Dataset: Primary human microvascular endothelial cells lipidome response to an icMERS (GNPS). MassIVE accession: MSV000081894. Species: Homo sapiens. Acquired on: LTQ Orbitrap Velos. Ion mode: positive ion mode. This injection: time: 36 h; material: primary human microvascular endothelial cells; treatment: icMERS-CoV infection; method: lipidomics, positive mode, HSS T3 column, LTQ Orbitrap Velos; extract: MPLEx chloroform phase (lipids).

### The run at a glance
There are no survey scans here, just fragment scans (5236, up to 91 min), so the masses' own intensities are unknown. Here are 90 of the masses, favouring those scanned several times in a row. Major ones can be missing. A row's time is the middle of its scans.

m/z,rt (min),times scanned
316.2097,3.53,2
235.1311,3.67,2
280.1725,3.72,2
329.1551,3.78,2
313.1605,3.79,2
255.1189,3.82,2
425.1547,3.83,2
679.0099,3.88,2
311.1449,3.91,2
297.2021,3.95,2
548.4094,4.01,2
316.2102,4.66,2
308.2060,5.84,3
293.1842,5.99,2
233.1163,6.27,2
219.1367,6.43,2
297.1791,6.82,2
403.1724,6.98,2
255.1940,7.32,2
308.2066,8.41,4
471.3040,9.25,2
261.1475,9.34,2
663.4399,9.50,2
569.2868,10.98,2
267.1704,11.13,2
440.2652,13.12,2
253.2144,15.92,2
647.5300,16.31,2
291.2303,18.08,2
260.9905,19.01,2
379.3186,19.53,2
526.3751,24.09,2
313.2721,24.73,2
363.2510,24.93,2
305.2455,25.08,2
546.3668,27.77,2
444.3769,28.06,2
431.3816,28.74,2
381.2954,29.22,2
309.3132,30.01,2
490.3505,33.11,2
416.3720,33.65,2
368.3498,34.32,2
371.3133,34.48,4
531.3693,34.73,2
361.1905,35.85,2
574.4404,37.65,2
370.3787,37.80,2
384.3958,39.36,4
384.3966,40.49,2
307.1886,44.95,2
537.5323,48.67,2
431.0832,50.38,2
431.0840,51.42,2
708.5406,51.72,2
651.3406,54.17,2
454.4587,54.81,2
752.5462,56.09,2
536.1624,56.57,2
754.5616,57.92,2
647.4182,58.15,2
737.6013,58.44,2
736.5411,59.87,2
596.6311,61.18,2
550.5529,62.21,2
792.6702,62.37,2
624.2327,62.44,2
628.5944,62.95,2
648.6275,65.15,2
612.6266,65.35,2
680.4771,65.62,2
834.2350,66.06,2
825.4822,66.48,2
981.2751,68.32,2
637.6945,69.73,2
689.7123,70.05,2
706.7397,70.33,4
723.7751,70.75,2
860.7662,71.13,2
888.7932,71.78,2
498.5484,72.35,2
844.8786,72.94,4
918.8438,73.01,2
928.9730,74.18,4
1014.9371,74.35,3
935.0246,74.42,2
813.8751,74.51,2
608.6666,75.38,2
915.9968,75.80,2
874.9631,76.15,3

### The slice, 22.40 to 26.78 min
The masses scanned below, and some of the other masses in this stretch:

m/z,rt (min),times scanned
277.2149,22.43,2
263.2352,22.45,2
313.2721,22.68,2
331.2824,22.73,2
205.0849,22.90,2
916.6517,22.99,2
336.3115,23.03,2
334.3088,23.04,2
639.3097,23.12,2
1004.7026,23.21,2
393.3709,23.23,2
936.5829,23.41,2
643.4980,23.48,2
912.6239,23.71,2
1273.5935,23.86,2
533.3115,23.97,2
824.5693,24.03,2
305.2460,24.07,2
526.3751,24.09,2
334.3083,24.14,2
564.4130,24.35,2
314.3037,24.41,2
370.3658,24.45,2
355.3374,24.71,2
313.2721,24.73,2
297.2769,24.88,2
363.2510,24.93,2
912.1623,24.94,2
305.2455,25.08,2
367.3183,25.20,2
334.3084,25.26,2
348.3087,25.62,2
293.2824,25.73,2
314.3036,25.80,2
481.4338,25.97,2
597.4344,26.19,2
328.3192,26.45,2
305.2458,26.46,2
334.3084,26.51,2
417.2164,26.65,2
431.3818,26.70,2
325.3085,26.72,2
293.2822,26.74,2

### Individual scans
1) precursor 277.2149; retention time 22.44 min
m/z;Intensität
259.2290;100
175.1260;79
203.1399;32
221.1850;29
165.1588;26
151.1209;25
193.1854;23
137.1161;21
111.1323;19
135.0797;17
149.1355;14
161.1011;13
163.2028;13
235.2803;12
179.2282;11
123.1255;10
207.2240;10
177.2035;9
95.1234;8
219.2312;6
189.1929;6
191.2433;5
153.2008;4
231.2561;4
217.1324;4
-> Composition C18H29O2+; not identified further. This scan alone may not settle the call. Some main peaks are unassigned, so the spectrum may be mixed.

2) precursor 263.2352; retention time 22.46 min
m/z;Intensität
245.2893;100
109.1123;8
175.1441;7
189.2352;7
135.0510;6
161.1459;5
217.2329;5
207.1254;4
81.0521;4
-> Composition C18H31O+; not identified further. This scan alone may not settle the call. Some main peaks are unassigned, so the spectrum may be mixed.

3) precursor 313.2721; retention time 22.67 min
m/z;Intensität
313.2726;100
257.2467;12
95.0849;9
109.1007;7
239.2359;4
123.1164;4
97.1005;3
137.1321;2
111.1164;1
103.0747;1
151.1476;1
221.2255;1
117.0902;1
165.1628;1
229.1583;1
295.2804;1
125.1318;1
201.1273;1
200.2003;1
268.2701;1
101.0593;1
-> Probably MG 16:0, C19H38O4, as [M+H-H2O]+. Confidence 0.74.
Peak formulas, by exact mass:
- 95.0849 = C7H11+
- 97.1005 = C7H13+
- 101.0593 = C5H9O2+
- 103.0747 = C5H11O2+
- 109.1007 = C8H13+
- 111.1164 = C8H15+
- 117.0902 = C6H13O2+
- 123.1164 = C9H15+
- 125.1318 = C9H17+
- 137.1321 = C10H17+
- 151.1476 = C11H19+
- 165.1628 = C12H21+
- 221.2255 = C16H29+ (C3H8O3 lost)
- 239.2359 = C16H31O+ (C3H6O2 lost)
- 257.2467 = C16H33O2+ (C3H4O lost)
- 313.2726 = precursor

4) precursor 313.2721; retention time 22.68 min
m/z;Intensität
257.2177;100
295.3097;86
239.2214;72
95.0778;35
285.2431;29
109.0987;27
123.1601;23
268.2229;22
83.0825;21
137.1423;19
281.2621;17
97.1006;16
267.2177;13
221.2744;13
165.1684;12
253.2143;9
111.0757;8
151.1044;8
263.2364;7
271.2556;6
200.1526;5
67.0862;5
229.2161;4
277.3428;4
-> Ion formula probably C19H37O3+. Some main peaks are unassigned, so the spectrum may be mixed.

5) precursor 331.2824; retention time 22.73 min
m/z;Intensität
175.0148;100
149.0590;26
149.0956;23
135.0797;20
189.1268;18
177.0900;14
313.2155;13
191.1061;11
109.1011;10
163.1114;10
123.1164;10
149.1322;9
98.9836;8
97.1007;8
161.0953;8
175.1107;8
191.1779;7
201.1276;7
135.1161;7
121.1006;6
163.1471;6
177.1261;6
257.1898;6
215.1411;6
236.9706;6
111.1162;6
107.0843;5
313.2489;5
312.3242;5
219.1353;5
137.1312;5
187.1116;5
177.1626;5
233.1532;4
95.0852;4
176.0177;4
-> Ion formula probably C19H39O4+.

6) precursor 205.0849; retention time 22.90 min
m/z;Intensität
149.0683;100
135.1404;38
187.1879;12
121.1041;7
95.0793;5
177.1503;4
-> Ion formula probably C12H13O3+. This scan alone may not settle the call. Some main peaks are unassigned, so the spectrum may be mixed.

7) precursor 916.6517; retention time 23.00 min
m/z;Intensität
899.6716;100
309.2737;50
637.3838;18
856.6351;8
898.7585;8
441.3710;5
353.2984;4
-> Ion formula probably C46H94NO16+. This scan alone may not settle the call. Some main peaks are unassigned, so the spectrum may be mixed.

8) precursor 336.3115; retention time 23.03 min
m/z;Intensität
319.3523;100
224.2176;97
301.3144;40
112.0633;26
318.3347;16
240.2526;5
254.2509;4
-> Composition C19H38N5+; not identified further. This scan alone may not settle the call. Some main peaks are unassigned, so the spectrum may be mixed.

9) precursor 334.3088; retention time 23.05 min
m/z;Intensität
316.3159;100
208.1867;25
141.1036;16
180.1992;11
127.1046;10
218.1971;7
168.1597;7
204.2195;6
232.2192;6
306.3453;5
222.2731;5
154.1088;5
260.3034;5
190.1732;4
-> Composition C22H40NO+; not identified further. This scan alone may not settle the call. Some main peaks are unassigned, so the spectrum may be mixed.

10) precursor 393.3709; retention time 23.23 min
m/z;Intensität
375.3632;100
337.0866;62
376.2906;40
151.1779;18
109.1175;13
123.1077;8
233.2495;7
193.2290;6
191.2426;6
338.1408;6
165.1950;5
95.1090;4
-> Ion formula probably C26H49O2+. This scan alone may not settle the call. Some main peaks are unassigned, so the spectrum may be mixed.

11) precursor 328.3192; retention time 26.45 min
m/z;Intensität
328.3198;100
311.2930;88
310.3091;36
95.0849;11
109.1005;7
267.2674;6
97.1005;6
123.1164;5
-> [M+H]+ of C20H41NO2; probably NAE 18:0, CCCCCCCCCCCCCCCCCC(=O)NCCO or a near isomer. Confidence 0.70. Likely class: Organonitrogen compounds.
Peak formulas, by exact mass:
- 95.0849 = C7H11+
- 97.1005 = C7H13+
- 109.1005 = C8H13+
- 123.1164 = C9H15+
- 267.2674 = C18H35O+ (C2H7NO lost)
- 310.3091 = C20H40NO+ (H2O lost)
- 311.2930 = C20H39O2+ (NH3 lost)
- 328.3198 = precursor

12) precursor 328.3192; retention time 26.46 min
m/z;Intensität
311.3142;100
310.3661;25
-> Composition C20H42NO2+; not identified further. Some main peaks are unassigned, so the spectrum may be mixed.

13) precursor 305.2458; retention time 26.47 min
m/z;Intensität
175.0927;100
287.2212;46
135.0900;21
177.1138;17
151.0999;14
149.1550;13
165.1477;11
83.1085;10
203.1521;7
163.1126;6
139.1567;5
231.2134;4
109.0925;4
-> Composition C20H33O2+; not identified further. This scan alone may not settle the call. Some main peaks are unassigned, so the spectrum may be mixed.

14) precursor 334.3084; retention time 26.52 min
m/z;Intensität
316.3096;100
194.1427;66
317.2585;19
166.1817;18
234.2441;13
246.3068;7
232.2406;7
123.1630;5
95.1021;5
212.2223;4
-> Composition C22H40NO+; not identified further. This scan alone may not settle the call. Some main peaks are unassigned, so the spectrum may be mixed.

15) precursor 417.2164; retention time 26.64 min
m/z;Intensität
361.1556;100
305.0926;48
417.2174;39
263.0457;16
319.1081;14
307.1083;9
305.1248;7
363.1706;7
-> Neutral losses: C4H8 to 361.1556. Formula candidates: C24H34O4P+ 0.37.

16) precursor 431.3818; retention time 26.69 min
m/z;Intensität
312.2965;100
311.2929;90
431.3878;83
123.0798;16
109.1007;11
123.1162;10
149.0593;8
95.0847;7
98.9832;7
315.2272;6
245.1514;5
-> Small ions: 123.1162 C9H15+, 109.1007 C8H13+, 95.0847 C7H11+.

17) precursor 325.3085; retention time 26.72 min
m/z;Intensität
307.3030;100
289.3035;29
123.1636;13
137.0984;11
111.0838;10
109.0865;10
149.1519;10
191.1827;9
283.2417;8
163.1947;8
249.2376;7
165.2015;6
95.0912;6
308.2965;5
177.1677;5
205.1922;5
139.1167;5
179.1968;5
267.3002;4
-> Composition C21H41O2+; not identified further. This scan alone may not settle the call. Some main peaks are unassigned, so the spectrum may be mixed.

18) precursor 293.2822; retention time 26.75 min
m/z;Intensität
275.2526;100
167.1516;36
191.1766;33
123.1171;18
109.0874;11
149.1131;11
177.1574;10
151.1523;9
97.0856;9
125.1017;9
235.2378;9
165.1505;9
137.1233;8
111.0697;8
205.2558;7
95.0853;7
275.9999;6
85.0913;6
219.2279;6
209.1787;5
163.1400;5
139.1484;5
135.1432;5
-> Composition C20H37O+; not identified further. This scan alone may not settle the call. Some main peaks are unassigned, so the spectrum may be mixed.

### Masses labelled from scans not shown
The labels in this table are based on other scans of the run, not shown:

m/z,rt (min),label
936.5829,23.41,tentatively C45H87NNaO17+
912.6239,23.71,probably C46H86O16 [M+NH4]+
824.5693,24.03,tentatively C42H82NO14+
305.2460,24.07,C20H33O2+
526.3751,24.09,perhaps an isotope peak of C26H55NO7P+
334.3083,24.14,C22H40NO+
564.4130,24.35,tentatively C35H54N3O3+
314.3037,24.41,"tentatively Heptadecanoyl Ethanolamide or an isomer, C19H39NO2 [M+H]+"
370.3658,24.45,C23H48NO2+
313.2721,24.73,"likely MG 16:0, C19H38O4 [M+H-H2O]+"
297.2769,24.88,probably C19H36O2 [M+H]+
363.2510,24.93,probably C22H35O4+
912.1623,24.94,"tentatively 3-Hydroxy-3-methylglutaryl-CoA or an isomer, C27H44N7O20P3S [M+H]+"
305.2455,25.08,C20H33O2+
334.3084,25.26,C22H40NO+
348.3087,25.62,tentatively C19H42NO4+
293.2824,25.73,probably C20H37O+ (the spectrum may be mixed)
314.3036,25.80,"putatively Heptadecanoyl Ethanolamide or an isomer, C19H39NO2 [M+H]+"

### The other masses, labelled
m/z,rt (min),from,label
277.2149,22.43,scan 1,probably C18H29O2+ (the spectrum may be mixed)
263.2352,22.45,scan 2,probably C18H31O+ (the spectrum may be mixed)
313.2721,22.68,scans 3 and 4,"likely MG 16:0, C19H38O4 [M+H-H2O]+"
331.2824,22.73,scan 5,tentatively C19H39O4+
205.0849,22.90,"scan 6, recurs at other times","tentatively C12H13O3+ (the spectrum may be mixed) (perhaps background, or a peak's tail)"
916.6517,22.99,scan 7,tentatively C46H94NO16+ (the spectrum may be mixed)
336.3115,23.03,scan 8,probably C19H38N5+ (the spectrum may be mixed)
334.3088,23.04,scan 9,probably C22H40NO+ (the spectrum may be mixed)
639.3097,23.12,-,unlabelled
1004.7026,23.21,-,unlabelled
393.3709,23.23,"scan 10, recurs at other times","tentatively C26H49O2+ (the spectrum may be mixed) (perhaps background, or a peak's tail)"
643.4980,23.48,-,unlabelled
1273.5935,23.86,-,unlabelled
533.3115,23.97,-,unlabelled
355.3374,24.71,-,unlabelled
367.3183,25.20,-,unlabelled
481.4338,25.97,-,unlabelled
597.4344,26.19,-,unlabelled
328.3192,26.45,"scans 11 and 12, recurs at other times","likely NAE 18:0 or an isomer, C20H41NO2 [M+H]+ (perhaps background, or a peak's tail)"
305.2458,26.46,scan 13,probably C20H33O2+ (the spectrum may be mixed)
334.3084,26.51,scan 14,probably C22H40NO+ (the spectrum may be mixed)
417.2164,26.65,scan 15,unlabelled
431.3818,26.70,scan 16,unlabelled
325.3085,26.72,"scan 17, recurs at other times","probably C21H41O2+ (the spectrum may be mixed) (perhaps background, or a peak's tail)"
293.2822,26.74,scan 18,probably C20H37O+ (the spectrum may be mixed)